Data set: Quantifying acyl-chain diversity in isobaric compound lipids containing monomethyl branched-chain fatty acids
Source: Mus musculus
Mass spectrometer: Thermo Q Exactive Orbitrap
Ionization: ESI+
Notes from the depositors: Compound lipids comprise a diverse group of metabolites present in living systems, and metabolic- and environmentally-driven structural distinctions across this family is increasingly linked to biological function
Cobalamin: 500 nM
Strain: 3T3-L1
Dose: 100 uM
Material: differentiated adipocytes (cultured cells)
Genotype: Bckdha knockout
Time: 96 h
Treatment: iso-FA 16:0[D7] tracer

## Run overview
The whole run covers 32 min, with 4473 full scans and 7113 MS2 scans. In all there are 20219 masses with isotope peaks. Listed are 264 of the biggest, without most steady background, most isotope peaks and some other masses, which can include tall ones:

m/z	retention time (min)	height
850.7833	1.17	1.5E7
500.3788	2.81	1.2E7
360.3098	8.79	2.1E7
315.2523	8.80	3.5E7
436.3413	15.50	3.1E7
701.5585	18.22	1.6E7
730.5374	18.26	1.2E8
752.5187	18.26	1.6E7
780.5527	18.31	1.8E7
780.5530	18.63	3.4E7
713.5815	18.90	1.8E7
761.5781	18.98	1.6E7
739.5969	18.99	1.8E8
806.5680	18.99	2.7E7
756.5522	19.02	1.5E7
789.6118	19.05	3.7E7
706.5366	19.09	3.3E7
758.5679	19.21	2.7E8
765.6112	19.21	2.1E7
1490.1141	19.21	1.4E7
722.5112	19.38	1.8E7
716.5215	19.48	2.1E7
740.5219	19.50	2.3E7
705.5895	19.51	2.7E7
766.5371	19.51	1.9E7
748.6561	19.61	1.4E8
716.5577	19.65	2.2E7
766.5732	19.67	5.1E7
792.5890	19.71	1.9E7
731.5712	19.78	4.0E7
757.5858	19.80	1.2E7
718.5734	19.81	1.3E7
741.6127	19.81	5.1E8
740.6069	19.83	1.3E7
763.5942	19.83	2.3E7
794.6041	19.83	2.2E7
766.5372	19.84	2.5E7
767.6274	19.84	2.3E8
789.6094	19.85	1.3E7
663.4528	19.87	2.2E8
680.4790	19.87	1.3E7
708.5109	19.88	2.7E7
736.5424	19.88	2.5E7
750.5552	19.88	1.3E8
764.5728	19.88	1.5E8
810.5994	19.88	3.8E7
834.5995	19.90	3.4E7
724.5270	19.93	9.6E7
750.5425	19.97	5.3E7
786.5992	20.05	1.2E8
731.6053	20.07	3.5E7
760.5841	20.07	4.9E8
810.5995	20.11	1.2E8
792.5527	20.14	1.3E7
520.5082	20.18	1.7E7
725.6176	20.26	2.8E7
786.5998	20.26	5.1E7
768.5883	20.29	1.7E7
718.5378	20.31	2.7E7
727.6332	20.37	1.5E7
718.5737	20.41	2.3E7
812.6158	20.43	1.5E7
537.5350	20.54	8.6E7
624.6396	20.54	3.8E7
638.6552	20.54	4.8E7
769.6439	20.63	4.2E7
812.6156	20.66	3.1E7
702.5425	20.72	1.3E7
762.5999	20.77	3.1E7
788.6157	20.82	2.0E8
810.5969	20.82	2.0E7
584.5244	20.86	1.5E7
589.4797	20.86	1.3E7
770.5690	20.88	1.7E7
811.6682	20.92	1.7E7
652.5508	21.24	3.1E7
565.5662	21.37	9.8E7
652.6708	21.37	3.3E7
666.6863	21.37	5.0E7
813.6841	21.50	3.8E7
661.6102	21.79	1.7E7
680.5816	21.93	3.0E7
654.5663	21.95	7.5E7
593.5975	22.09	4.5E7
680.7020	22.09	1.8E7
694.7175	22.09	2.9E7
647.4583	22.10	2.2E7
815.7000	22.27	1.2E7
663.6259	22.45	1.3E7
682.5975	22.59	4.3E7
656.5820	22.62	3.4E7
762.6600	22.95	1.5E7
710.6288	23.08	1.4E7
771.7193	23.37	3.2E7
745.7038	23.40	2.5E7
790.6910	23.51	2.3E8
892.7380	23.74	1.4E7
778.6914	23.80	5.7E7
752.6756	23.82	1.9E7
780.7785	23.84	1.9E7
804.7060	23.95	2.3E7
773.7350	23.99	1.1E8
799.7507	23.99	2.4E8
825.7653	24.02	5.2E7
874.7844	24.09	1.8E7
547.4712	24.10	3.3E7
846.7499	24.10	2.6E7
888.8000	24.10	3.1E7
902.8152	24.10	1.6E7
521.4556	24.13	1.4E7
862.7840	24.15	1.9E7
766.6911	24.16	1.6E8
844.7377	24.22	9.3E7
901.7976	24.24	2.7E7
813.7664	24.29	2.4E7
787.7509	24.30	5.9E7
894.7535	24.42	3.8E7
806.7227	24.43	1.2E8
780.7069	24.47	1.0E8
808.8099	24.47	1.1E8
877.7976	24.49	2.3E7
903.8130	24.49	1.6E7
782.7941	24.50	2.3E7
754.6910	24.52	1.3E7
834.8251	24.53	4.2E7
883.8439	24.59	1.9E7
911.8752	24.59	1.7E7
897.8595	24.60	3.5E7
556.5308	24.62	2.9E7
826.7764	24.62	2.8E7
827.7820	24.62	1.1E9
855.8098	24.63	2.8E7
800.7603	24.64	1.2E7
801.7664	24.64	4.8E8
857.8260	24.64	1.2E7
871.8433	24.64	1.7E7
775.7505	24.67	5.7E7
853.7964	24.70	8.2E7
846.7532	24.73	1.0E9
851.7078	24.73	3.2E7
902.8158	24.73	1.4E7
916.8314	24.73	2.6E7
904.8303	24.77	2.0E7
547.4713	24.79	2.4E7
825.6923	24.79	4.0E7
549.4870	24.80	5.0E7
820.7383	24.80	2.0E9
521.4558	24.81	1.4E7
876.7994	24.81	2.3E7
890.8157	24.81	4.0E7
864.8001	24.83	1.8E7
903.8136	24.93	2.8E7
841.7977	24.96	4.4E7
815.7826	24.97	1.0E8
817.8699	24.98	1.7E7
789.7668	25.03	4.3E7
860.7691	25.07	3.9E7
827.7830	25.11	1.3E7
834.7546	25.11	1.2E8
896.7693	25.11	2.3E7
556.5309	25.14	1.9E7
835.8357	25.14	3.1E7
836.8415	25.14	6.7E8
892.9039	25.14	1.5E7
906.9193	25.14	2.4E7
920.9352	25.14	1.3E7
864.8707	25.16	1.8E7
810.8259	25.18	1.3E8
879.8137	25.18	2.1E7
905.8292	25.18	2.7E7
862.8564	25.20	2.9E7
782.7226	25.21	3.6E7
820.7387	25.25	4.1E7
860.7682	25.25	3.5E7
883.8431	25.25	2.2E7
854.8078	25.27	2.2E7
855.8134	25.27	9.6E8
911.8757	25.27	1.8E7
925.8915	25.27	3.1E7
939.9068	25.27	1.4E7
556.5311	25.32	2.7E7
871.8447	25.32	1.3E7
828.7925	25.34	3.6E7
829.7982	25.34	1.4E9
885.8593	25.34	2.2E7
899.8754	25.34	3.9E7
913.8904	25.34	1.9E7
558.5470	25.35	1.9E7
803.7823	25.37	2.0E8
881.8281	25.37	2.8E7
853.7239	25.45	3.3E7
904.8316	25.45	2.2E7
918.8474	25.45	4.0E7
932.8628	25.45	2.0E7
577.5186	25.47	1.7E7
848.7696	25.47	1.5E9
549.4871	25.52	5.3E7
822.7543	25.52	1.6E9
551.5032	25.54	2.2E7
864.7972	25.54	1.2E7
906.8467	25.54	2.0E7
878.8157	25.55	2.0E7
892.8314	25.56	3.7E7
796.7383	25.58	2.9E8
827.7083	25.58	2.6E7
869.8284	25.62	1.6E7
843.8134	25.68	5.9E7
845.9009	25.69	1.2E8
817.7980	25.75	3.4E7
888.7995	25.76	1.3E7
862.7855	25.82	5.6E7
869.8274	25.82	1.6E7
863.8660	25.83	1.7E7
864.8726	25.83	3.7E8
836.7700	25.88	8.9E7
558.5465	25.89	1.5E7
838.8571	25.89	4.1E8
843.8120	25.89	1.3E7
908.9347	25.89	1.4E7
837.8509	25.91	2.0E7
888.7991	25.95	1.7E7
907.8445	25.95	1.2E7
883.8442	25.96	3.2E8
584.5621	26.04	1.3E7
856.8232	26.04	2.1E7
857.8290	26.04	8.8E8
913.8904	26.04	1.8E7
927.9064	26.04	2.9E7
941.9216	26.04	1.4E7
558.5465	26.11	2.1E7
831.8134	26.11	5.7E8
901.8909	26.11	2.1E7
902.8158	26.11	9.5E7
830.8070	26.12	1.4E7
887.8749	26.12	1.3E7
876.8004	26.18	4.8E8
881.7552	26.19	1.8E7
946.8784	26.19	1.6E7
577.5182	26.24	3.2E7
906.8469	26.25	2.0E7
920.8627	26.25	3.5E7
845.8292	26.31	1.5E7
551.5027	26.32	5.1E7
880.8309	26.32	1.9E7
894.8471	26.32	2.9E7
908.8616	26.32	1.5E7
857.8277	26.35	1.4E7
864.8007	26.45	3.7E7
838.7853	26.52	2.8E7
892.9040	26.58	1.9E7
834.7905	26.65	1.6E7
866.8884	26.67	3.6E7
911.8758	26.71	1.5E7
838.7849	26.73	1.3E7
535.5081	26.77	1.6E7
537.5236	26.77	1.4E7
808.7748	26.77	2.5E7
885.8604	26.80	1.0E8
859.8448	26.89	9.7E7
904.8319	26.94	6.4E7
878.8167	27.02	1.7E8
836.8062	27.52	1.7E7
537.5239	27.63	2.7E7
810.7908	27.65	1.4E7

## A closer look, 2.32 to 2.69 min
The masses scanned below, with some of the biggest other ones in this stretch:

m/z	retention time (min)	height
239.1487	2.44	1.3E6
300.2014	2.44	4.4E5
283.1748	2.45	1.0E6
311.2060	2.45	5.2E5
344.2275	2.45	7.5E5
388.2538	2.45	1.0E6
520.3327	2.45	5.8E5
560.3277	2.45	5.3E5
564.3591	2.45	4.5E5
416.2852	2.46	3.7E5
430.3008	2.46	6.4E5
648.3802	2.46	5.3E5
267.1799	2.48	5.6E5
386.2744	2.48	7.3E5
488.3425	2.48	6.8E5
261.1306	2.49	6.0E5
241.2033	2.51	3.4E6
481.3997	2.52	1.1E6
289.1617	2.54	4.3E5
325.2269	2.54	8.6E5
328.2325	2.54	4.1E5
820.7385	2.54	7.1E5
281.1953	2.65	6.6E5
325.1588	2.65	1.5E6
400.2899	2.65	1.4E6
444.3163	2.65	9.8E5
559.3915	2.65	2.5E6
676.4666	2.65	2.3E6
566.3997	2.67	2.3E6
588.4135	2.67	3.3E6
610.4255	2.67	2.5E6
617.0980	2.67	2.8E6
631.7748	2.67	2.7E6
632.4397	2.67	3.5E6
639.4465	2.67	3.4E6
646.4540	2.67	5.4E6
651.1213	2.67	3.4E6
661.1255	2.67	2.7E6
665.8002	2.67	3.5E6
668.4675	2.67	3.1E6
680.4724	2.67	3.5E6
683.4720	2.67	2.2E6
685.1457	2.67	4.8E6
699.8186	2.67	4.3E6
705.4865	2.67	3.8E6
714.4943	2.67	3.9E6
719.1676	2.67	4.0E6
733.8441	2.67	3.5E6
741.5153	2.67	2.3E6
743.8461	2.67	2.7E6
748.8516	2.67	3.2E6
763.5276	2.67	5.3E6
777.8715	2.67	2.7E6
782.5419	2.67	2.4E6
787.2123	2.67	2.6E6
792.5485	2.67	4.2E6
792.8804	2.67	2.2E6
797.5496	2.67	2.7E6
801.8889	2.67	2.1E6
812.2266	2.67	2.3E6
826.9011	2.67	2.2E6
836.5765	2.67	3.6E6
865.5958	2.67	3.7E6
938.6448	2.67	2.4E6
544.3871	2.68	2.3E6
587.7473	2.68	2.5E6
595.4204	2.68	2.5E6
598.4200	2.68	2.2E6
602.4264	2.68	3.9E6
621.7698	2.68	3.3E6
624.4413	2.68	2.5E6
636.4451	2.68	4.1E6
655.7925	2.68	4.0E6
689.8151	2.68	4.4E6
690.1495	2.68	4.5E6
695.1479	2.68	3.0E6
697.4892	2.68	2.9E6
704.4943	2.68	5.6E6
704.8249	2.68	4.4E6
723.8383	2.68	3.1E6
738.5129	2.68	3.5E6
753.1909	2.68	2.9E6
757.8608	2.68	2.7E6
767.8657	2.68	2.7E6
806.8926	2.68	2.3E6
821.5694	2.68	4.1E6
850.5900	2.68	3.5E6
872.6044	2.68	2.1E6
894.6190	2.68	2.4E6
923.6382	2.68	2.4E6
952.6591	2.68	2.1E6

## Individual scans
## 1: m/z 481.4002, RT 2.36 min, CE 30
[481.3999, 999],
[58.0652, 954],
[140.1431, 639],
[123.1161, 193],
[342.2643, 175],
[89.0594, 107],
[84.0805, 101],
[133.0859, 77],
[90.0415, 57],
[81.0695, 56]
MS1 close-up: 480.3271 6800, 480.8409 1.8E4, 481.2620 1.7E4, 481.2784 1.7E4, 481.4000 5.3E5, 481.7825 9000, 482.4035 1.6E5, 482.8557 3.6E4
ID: Fragments: 140.1431 C9H18N+, 123.1161 C9H15+, 84.0805 C5H10N+, 58.0652 C3H8N+. Level 2: Bis(2,2,6,6-tetramethyl-4-piperidyl)sebacate | C28H52N2O4 | [M+H]+ | CC1(C)CC(OC(=O)CCCCCCCCC(=O)OC2CC(C)(C)NC(C)(C)C2)CC(C)(C)N1

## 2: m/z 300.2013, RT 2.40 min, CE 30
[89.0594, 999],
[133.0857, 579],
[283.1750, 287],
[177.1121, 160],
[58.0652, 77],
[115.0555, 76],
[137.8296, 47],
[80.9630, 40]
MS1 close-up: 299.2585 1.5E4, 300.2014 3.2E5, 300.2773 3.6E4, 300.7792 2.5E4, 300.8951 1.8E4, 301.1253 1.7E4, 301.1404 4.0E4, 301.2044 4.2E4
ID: Fragment formulas: 133.0857 C6H13O3+, 89.0594 C4H9O2+. Hexaethylene glycol, OCCOCCOCCOCCOCCOCCO; C12H26O7, [M+NH4]+. No standard was run. Likely class: Organooxygen compounds.
Structure candidates for C12H26O7 [M+NH4]+, most likely first: Hexaethylene glycol, OCCOCCOCCOCCOCCOCCO: 93%; none of these: 7%

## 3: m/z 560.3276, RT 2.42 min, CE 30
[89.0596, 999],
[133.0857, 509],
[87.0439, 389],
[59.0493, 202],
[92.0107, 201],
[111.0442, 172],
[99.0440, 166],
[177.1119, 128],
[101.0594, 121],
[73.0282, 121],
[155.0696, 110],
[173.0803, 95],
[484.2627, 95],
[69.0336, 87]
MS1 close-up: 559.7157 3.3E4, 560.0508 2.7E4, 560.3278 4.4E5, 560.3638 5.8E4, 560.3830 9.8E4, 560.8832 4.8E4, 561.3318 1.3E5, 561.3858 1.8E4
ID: Assigned ions: 133.0857 C6H13O3+, 89.0596 C4H9O2+, 87.0439 C4H7O2+. Likely formula C24H46O13 ([M+NH4]+, ion C24H50NO13+).

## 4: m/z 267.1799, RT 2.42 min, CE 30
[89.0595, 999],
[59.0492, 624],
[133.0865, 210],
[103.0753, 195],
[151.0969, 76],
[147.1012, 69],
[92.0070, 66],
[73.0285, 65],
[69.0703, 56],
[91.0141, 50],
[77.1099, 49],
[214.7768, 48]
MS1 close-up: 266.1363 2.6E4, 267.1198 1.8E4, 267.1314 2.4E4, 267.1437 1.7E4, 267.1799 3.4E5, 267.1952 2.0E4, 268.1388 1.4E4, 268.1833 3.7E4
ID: Fragments: 133.0865 C6H13O3+, 89.0595 C4H9O2+, 59.0492 C3H7O+. Likely formula C12H26O6 ([M+H]+, ion C12H27O6+).
Structure candidates for C12H26O6 [M+H]+, most likely first: CC(O)COCCOCCOCCOCC(C)O: 8%; CC(CO)OCCOCCOCCOC(C)CO: 5%; OCCCOCCOCCOCCOCCCO: 5%; CC(CO)OCC(C)OCCOCCOCCO (in silico): 4%; CC(O)COC(C)COCCOCCOCCO (in silico): 3%; none of these: 75%

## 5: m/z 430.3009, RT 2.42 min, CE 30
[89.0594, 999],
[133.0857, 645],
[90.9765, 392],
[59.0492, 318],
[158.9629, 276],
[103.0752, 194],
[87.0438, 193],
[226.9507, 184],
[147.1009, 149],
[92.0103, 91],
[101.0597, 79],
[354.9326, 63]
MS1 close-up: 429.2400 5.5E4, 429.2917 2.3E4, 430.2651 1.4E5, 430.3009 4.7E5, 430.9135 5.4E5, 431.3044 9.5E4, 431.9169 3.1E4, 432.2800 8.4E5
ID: Peaks explained: 133.0857 C6H13O3+, 89.0594 C4H9O2+, 59.0492 C3H7O+. Likely formula C19H40O9 ([M+NH4]+, ion C19H44NO9+). Likely class: Organooxygen compounds.

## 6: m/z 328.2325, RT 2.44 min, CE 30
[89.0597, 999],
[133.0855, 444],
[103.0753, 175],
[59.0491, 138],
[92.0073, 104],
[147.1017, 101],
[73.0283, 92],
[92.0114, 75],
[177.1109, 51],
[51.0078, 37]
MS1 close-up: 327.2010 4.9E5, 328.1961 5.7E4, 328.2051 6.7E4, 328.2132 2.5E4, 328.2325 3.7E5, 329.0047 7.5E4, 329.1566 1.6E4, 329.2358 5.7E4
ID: Assigned product ions: 133.0855 C6H13O3+, 103.0753 C5H11O2+, 89.0597 C4H9O2+, 59.0491 C3H7O+. [M+NH4]+ of C14H30O7; best candidate, uncertain: COCCOCCOCCOCCOCCOCCOC. Likely class: Organooxygen compounds.
Structure candidates for C14H30O7 [M+NH4]+, most likely first: COCCOCCOCCOCCOCCOCCOC: 58%; none of these: 42%

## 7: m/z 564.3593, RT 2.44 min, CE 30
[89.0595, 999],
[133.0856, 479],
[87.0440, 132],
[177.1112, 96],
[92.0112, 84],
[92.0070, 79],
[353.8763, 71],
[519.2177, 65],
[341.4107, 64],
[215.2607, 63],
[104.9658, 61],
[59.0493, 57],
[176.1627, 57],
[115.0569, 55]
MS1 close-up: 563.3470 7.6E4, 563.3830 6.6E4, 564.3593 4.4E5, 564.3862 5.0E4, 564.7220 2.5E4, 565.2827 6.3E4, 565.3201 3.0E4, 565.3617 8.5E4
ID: Fragments with one fitting formula: 133.0856 C6H13O3+, 89.0595 C4H9O2+, 87.0440 C4H7O2+, 59.0493 C3H7O+.

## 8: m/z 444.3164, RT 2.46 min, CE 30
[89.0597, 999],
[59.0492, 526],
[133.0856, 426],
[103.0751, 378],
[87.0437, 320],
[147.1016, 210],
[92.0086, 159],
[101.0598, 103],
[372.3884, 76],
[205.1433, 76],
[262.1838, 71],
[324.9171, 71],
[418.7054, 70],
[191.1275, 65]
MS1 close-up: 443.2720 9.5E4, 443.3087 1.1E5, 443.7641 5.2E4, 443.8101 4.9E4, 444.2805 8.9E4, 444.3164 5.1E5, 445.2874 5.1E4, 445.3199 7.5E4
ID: Peaks explained: 133.0856 C6H13O3+, 89.0597 C4H9O2+, 59.0492 C3H7O+. Likely formula C20H42O9 ([M+NH4]+, ion C20H46NO9+).

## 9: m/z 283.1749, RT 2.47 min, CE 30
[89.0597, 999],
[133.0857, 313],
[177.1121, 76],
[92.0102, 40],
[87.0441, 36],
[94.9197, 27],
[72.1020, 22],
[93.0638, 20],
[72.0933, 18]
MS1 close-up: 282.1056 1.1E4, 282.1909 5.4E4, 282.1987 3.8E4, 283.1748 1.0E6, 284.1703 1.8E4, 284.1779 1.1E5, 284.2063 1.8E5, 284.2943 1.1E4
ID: Elutes with scan 2, and together they fit one molecule, C12H26O7, as [M+NH4]+ there and [M+H]+ here. That would make the ion C12H27O7+.

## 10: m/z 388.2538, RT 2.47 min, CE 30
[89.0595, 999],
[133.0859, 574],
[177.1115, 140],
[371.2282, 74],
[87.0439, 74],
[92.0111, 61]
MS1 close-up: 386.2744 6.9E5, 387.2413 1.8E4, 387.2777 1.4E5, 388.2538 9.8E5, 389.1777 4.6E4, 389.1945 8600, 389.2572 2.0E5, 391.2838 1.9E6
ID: Fragment formulas: 177.1115 C8H17O4+, 133.0859 C6H13O3+, 89.0595 C4H9O2+. Octaethylene glycol, OCCOCCOCCOCCOCCOCCOCCOCCO; C16H34O9, [M+NH4]+. No standard was run. Likely class: Organooxygen compounds.
Structure candidates for C16H34O9 [M+NH4]+, most likely first: Octaethylene glycol, OCCOCCOCCOCCOCCOCCOCCOCCO: 91%; none of these: 9%

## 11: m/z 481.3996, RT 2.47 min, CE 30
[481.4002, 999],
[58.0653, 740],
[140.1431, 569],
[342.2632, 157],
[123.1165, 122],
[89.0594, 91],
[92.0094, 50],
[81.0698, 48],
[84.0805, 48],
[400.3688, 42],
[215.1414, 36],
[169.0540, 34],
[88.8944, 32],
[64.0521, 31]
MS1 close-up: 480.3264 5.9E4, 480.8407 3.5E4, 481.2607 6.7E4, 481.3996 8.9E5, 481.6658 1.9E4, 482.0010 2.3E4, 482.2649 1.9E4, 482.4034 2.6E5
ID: Peaks explained: 140.1431 C9H18N+, 58.0653 C3H8N+. [M+H]+ of Bis(2,2,6,6-tetramethyl-4-piperidyl)sebacate (C28H52N2O4); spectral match. CC1(C)CC(OC(=O)CCCCCCCCC(=O)OC2CC(C)(C)NC(C)(C)C2)CC(C)(C)N1. (Lipids and lipid-like molecules / Fatty Acyls)

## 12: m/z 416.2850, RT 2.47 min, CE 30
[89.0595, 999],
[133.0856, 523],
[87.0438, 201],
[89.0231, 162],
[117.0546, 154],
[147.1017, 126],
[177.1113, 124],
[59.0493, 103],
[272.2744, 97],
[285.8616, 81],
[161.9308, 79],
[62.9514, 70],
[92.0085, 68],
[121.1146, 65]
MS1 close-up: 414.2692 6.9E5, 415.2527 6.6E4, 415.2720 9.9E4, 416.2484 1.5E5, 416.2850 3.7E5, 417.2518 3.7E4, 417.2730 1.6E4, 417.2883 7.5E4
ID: Fragment formulas: 133.0856 C6H13O3+, 89.0595 C4H9O2+. Likely formula C18H38O9 ([M+NH4]+, ion C18H42NO9+).

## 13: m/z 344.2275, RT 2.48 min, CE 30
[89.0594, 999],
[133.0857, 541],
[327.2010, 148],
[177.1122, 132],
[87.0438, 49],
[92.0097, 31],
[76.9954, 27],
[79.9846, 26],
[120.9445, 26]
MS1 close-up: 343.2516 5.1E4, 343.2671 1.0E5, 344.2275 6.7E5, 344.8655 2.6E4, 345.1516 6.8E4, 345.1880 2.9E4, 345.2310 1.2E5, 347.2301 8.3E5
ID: Fragments: 327.2010 C14H31O8+, 133.0857 C6H13O3+, 89.0594 C4H9O2+. heptaethylene glycol, OCCOCCOCCOCCOCCOCCOCCO; C14H30O8, [M+NH4]+. No standard was run.
Structure candidates for C14H30O8 [M+NH4]+, most likely first: heptaethylene glycol, OCCOCCOCCOCCOCCOCCOCCO: 95%; none of these: 5%

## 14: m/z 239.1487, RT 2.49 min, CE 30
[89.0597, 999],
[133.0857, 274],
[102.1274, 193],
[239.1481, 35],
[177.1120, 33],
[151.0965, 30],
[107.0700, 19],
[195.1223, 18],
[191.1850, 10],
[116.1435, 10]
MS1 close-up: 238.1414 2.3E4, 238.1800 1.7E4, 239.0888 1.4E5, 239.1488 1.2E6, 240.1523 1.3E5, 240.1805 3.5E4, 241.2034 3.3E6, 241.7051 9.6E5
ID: Assigned ions: 133.0857 C6H13O3+, 89.0597 C4H9O2+. [M+H]+ of C10H22O6, probably pentaethylene glycol, OCCOCCOCCOCCOCCO. Likely class: Organooxygen compounds.
Structure candidates for C10H22O6 [M+H]+, most likely first: pentaethylene glycol, OCCOCCOCCOCCOCCO: 89%; none of these: 11%

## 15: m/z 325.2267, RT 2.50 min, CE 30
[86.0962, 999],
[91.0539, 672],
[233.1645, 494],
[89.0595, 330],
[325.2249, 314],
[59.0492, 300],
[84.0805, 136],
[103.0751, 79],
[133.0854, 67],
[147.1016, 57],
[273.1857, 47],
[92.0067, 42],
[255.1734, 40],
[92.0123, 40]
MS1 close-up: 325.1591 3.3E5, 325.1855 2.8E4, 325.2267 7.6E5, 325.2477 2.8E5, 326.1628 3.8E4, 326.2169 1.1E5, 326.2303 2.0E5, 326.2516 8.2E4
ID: Losses: C7H8 (toluene) to 233.1645. Marker ions: 91.0539 benzyl/tropylium. Level 3: C21H29N2O | [M]+ | Denatonium or isomer | CC[N+](CC)(CC(=O)Nc1c(C)cccc1C)Cc1ccccc1. Compound class: Organic acids and derivatives > Carboxylic acids and derivatives.

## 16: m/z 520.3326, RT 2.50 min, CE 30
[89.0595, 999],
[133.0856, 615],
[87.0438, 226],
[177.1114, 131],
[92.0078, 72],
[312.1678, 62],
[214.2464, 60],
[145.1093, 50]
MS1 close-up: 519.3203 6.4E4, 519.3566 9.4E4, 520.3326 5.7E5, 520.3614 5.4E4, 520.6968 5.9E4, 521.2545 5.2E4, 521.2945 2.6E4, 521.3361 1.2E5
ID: Fragment formulas: 177.1114 C8H17O4+, 133.0856 C6H13O3+, 89.0595 C4H9O2+, 87.0438 C4H7O2+. undecaethylene glycol, OCCOCCOCCOCCOCCOCCOCCOCCOCCOCCOCCO; C22H46O12, [M+NH4]+. No standard was run. Likely class: Organooxygen compounds.
Structure candidates for C22H46O12 [M+NH4]+, most likely first: undecaethylene glycol, OCCOCCOCCOCCOCCOCCOCCOCCOCCOCCOCCO: 95%; none of these: 5%

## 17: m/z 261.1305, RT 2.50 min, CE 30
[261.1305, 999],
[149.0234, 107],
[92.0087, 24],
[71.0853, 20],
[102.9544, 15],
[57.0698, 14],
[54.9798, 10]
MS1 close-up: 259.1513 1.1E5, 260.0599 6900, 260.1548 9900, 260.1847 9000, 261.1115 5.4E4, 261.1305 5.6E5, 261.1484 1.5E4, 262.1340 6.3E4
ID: Appears at about the same time as scan 14, and the two masses fit one molecule, C10H22O6, as [M+H]+ there and [M+Na]+ here. The ion is then C10H22NaO6+.

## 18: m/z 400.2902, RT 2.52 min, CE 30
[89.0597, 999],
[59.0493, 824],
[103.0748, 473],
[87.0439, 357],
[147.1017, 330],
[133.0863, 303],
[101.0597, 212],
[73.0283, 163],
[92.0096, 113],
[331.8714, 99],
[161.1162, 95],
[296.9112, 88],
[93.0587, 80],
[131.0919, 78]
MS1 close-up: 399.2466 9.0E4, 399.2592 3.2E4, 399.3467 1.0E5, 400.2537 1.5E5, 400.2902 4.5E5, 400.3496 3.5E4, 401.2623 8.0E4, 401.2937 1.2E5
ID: Assigned ions: 103.0748 C5H11O2+, 89.0597 C4H9O2+, 87.0439 C4H7O2+, 59.0493 C3H7O+. Likely formula C18H38O8 ([M+NH4]+, ion C18H42NO8+). Likely class: Organooxygen compounds.

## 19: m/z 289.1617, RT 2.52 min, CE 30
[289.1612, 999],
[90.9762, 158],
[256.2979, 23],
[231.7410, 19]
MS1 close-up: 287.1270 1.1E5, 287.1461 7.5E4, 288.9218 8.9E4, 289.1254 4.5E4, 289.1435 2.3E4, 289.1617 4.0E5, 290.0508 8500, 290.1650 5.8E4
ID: Appears at about the same time as scan 4, and together they fit one molecule, C12H26O6, as [M+H]+ there and [M+Na]+ here. So this ion is probably C12H26NaO6+.

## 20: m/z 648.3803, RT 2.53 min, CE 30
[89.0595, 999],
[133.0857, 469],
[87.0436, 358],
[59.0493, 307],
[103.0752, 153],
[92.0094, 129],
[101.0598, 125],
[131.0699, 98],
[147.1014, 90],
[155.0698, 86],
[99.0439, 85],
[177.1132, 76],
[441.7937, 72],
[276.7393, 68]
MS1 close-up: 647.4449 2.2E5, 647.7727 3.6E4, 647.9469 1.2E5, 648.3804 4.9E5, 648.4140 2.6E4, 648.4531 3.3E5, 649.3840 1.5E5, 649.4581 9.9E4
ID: Likely formula C28H54O15 ([M+NH4]+, ion C28H58NO15+). A better scan would help confirm this. The spectrum may be mixed.
Structure candidates for C28H54O15 [M+NH4]+, most likely first: O=C(O)CCCCC(=O)OCCOCCOCCOCCOCCOCCOCCOCCOCCOCCOCCO: 14%; OCCOCCOCCOCCOCCOCCOC1COC2C(OCCOCCOCCOCCOCCO)COC12 (in silico): 4%; none of these: 82%

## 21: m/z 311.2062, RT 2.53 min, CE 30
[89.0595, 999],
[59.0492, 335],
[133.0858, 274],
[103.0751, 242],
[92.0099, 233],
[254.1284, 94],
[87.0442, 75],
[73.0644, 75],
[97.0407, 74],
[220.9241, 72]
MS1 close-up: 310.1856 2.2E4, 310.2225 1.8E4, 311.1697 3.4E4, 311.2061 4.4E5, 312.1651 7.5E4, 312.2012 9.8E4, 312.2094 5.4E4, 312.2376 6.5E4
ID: Appears at about the same time as scan 6, and the two masses fit one molecule, C14H30O7, as [M+NH4]+ there and [M+H]+ here. That would make the ion C14H31O7+.
Structure candidates for C14H30O7 [M+H]+, most likely first: CC(O)COC(C)COCCOCCOCCOCCO (in silico): 8%; CC(CO)OCC(C)OCCOCCOCCOCCO (in silico): 7%; CC(O)COCCOCCOCCOCCOCC(C)O (in silico): 3%; none of these: 82%

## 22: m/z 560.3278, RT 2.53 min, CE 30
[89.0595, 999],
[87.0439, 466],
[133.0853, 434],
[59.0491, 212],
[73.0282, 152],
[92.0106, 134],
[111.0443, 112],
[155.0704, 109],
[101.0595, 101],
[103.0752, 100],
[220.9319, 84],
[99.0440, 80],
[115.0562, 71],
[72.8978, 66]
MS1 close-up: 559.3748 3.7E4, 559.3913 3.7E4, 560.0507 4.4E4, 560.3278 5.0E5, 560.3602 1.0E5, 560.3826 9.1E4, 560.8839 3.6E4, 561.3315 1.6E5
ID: Likely formula C24H46O13 ([M+NH4]+, ion C24H50NO13+). A better scan would help confirm this.

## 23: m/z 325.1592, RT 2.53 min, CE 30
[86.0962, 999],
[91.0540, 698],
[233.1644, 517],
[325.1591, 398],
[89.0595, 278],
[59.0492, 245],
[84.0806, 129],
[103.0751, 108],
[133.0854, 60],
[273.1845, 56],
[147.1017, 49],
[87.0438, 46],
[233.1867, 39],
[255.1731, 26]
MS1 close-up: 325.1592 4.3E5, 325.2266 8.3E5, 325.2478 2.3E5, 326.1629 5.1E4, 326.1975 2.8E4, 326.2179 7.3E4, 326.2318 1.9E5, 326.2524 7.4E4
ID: Fragments with one fitting formula: 91.0540 C7H7+, 89.0595 C4H9O2+, 86.0962 C5H12N+, 84.0806 C5H10N+, 59.0492 C3H7O+. The spectrum may be mixed.

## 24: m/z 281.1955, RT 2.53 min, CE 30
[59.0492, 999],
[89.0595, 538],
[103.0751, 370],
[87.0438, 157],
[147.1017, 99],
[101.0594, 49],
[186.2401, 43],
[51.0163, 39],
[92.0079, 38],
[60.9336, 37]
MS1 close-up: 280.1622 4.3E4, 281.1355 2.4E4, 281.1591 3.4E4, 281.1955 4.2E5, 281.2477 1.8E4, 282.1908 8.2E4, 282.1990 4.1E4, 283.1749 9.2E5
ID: Likely formula C13H28O6 ([M+H]+, ion C13H29O6+).

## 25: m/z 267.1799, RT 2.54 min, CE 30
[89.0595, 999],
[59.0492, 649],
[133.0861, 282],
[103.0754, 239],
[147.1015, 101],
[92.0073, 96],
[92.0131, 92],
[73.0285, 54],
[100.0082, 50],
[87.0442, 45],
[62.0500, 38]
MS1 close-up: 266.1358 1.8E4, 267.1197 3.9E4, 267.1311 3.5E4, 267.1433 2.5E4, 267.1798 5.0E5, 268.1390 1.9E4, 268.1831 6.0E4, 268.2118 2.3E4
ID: Likely formula C12H26O6 ([M+H]+, ion C12H27O6+).
Structure candidates for C12H26O6 [M+H]+, most likely first: CC(O)COCCOCCOCCOCC(C)O: 8%; CC(CO)OCCOCCOCCOC(C)CO: 5%; OCCCOCCOCCOCCOCCCO: 5%; CC(CO)OCC(C)OCCOCCOCCO (in silico): 4%; CC(O)COC(C)COCCOCCOCCO (in silico): 3%; none of these: 75%

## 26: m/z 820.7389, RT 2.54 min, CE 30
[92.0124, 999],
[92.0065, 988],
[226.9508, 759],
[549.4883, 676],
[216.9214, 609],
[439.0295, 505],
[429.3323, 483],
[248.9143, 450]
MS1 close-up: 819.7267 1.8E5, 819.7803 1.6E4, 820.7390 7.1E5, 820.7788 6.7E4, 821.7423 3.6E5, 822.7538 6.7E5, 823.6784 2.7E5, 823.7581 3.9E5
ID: Best ion formula, uncertain: C51H98NO6+. Some main peaks are unassigned, so the spectrum may be mixed.

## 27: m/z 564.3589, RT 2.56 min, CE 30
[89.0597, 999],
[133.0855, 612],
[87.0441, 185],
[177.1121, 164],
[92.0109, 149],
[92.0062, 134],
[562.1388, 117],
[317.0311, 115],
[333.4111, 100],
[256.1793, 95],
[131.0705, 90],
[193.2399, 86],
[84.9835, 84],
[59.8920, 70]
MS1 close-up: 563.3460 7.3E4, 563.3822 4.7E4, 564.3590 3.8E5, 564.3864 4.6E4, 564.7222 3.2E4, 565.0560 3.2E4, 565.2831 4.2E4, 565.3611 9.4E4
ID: Fragments: 177.1121 C8H17O4+, 133.0855 C6H13O3+, 89.0597 C4H9O2+, 87.0441 C4H7O2+. dodecaethylene glycol, OCCOCCOCCOCCOCCOCCOCCOCCOCCOCCOCCOCCO; C24H50O13, [M+NH4]+. No standard was run. Likely class: Organooxygen compounds.
Structure candidates for C24H50O13 [M+NH4]+, most likely first: dodecaethylene glycol, OCCOCCOCCOCCOCCOCCOCCOCCOCCOCCOCCOCCO: 93%; none of these: 7%

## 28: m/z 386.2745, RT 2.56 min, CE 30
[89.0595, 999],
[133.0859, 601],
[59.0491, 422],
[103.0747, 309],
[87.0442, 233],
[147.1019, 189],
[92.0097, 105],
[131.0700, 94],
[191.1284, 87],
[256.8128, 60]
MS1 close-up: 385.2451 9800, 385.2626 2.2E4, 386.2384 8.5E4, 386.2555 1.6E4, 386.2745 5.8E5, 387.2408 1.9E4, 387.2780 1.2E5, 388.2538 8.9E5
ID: Assigned product ions: 133.0859 C6H13O3+, 89.0595 C4H9O2+. Likely formula C17H36O8 ([M+NH4]+, ion C17H40NO8+). Likely class: Organooxygen compounds.

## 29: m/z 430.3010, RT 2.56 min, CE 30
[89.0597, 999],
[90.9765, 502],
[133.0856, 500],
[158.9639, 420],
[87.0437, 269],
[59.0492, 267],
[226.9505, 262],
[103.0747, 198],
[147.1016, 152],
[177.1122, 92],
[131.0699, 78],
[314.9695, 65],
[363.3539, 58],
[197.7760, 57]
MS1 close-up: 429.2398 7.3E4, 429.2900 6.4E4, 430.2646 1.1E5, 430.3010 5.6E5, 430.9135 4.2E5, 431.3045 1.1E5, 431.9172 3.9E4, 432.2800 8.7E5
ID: Peaks explained: 133.0856 C6H13O3+, 89.0597 C4H9O2+, 87.0437 C4H7O2+, 59.0492 C3H7O+. Likely formula C19H40O9 ([M+NH4]+, ion C19H44NO9+). Likely class: Organooxygen compounds.

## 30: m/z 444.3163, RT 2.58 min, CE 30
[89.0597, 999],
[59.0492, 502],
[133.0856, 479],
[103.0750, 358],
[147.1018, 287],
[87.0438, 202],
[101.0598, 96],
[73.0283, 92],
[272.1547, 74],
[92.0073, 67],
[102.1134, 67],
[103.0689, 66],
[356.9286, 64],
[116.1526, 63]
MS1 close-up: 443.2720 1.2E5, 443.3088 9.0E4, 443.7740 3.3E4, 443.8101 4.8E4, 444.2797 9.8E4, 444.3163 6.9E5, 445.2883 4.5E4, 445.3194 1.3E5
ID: Peaks explained: 133.0856 C6H13O3+, 89.0597 C4H9O2+, 59.0492 C3H7O+. Likely formula C20H42O9 ([M+NH4]+, ion C20H46NO9+). Likely class: Organooxygen compounds.

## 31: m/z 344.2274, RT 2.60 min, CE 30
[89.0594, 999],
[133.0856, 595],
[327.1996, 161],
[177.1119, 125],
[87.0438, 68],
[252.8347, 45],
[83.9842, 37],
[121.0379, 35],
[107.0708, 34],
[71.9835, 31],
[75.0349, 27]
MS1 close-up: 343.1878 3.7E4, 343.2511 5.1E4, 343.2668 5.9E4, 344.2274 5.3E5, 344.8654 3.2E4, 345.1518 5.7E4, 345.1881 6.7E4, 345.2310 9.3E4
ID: heptaethylene glycol, OCCOCCOCCOCCOCCOCCOCCO; C14H30O8, [M+NH4]+. No standard was run. Likely class: Organooxygen compounds.
Structure candidates for C14H30O8 [M+NH4]+, most likely first: heptaethylene glycol, OCCOCCOCCOCCOCCOCCOCCO: 95%; none of these: 5%

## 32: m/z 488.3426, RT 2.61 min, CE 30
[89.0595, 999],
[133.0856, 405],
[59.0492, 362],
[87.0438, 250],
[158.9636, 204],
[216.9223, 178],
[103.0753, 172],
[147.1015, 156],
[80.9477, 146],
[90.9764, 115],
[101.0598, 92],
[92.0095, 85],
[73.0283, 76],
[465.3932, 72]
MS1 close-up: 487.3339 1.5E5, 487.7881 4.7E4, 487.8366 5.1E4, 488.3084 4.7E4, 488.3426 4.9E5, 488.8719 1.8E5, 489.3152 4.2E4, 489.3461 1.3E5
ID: Peaks explained: 133.0856 C6H13O3+, 89.0595 C4H9O2+, 59.0492 C3H7O+. Likely formula C22H46O10 ([M+NH4]+, ion C22H50NO10+). Likely class: Organooxygen compounds.
Structure candidates for C22H46O10 [M+NH4]+, most likely first: CCCOCCOCCOCCOCCOCCOCCOCCOCCOCCOC: 28%; COCCOCCOCCOCCOCCOCCOCCOCCOCCOC(C)C: 11%; none of these: 61%

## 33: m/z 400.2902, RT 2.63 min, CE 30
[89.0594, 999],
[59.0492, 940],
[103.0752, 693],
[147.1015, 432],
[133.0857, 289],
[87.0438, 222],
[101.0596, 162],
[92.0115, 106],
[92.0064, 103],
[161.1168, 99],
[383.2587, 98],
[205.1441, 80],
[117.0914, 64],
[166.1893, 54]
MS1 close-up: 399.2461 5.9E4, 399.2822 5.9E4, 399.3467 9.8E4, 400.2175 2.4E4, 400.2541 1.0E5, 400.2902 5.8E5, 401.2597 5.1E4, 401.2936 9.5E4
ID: Fragments: 89.0594 C4H9O2+, 59.0492 C3H7O+. Likely formula C18H38O8 ([M+NH4]+, ion C18H42NO8+). Likely class: Organooxygen compounds.

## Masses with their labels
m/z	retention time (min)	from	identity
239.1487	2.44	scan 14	likely pentaethylene glycol, C10H22O6 [M+H]+, usually a lab contaminant
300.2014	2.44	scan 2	Hexaethylene glycol, C12H26O7 [M+NH4]+, usually a lab contaminant
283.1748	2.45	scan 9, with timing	probably [M+H]+ of the molecule that gives 300.2014 (Hexaethylene glycol), usually a lab contaminant
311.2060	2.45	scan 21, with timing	probably [M+H]+ of the molecule that gives 328.2325 (tentatively COCCOCCOCCOCCOCCOCCOC), usually a lab contaminant
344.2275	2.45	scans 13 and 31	heptaethylene glycol, C14H30O8 [M+NH4]+, usually a lab contaminant
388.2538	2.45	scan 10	Octaethylene glycol, C16H34O9 [M+NH4]+, usually a lab contaminant
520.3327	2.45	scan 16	undecaethylene glycol, C22H46O12 [M+NH4]+, usually a lab contaminant
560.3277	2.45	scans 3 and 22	probably C24H46O13 [M+NH4]+
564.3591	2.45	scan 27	dodecaethylene glycol, C24H50O13 [M+NH4]+, usually a lab contaminant
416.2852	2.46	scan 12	probably C18H38O9 [M+NH4]+
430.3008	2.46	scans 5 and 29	probably C19H40O9 [M+NH4]+
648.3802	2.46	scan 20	probably C28H54O15 [M+NH4]+ (the spectrum may be mixed)
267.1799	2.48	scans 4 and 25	probably C12H26O6 [M+H]+
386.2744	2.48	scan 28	probably C17H36O8 [M+NH4]+
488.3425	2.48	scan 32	probably C22H46O10 [M+NH4]+
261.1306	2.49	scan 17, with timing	probably [M+Na]+ of the molecule that gives 239.1487 (likely pentaethylene glycol), usually a lab contaminant
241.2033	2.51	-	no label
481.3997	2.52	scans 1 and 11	putatively Bis(2,2,6,6-tetramethyl-4-piperidyl)sebacate, C28H52N2O4 [M+H]+, usually a lab contaminant
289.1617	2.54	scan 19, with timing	probably [M+Na]+ of the molecule that gives 267.1799 (C12H26O6)
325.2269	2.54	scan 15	tentatively Denatonium or an isomer, C21H29N2O [M]+, usually a lab contaminant
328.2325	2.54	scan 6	tentatively COCCOCCOCCOCCOCCOCCOC, C14H30O7 [M+NH4]+, usually a lab contaminant
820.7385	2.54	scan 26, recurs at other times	tentatively C51H98NO6+ (the spectrum may be mixed) (perhaps background, or a peak's tail)
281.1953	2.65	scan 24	probably C13H28O6 [M+H]+
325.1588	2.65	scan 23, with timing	probably [M+2Na-H]+ of the molecule that gives 281.1953 (C13H28O6)
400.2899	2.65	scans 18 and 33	probably C18H38O8 [M+NH4]+
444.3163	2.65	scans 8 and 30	probably C20H42O9 [M+NH4]+
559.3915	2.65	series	likely an ethoxylated polymer, one of a series with steps of C2H4O
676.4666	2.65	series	likely an ethoxylated polymer, one of a series with steps of C2H4O
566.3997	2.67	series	likely an ethoxylated polymer, one of a series with steps of C2H4O
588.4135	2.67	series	likely an ethoxylated polymer, one of a series with steps of C2H4O
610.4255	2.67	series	likely an ethoxylated polymer, one of a series with steps of C2H4O
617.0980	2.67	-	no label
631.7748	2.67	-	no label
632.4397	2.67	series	likely an ethoxylated polymer, one of a series with steps of C2H4O
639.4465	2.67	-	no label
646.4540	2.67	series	likely an ethoxylated polymer, one of a series with steps of C2H4O
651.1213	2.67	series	likely an ethoxylated polymer, one of a series with steps of C2H4O
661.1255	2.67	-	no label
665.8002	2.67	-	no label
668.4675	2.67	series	likely an ethoxylated polymer, one of a series with steps of C2H4O
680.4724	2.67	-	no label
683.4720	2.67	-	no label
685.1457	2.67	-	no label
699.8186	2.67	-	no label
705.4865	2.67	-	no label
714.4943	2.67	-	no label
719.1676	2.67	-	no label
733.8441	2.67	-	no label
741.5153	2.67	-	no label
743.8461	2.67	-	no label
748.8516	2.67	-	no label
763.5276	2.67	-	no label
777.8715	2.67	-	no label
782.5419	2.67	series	likely an ethoxylated polymer, one of a series with steps of C2H4O
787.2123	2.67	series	likely an ethoxylated polymer, one of a series with steps of C2H4O
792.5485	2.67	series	likely an ethoxylated polymer, one of a series with steps of C2H4O
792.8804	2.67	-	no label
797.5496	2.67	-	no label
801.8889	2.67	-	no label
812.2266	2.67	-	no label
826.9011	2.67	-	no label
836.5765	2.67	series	likely an ethoxylated polymer, one of a series with steps of C2H4O
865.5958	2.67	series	likely an ethoxylated polymer, one of a series with steps of C2H4O
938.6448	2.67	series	likely an ethoxylated polymer, one of a series with steps of C2H4O
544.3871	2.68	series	likely an ethoxylated polymer, one of a series with steps of C2H4O
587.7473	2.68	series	likely an ethoxylated polymer, one of a series with steps of C2H4O
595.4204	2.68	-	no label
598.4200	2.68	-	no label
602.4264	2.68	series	likely an ethoxylated polymer, one of a series with steps of C2H4O
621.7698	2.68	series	likely an ethoxylated polymer, one of a series with steps of C2H4O
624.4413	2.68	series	likely an ethoxylated polymer, one of a series with steps of C2H4O
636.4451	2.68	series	likely an ethoxylated polymer, one of a series with steps of C2H4O
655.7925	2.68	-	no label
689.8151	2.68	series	likely an ethoxylated polymer, one of a series with steps of C2H4O
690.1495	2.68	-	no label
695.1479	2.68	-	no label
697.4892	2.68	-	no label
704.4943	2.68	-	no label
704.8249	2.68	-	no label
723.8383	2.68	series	likely an ethoxylated polymer, one of a series with steps of C2H4O
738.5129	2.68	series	likely an ethoxylated polymer, one of a series with steps of C2H4O
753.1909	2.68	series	likely an ethoxylated polymer, one of a series with steps of C2H4O
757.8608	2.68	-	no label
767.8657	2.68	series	likely an ethoxylated polymer, one of a series with steps of C2H4O
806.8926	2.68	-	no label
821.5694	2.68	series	likely an ethoxylated polymer, one of a series with steps of C2H4O
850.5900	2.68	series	likely an ethoxylated polymer, one of a series with steps of C2H4O
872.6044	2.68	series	likely an ethoxylated polymer, one of a series with steps of C2H4O
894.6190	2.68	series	likely an ethoxylated polymer, one of a series with steps of C2H4O
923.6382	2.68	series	likely an ethoxylated polymer, one of a series with steps of C2H4O
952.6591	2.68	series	likely an ethoxylated polymer, one of a series with steps of C2H4O

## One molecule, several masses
- At 2.44 min, 2 masses probably come from one molecule, likely pentaethylene glycol (C10H22O6), usually a lab contaminant: 239.1487 [M+H]+ and 261.1306 [M+Na]+.
- At 2.44 min, 2 masses probably come from one molecule, Hexaethylene glycol (C12H26O7), usually a lab contaminant: 300.2014 [M+NH4]+ and 283.1748 [M+H]+.
- At 2.48 min, 2 masses probably come from one molecule, C12H26O6: 267.1799 [M+H]+ and 289.1617 [M+Na]+.
- At 2.54 min, 2 masses probably come from one molecule, tentatively COCCOCCOCCOCCOCCOCCOC (C14H30O7), usually a lab contaminant: 328.2325 [M+NH4]+ and 311.2060 [M+H]+.
- At 2.65 min, 2 masses probably come from one molecule, C13H28O6: 281.1953 [M+H]+ and 325.1588 [M+2Na-H]+.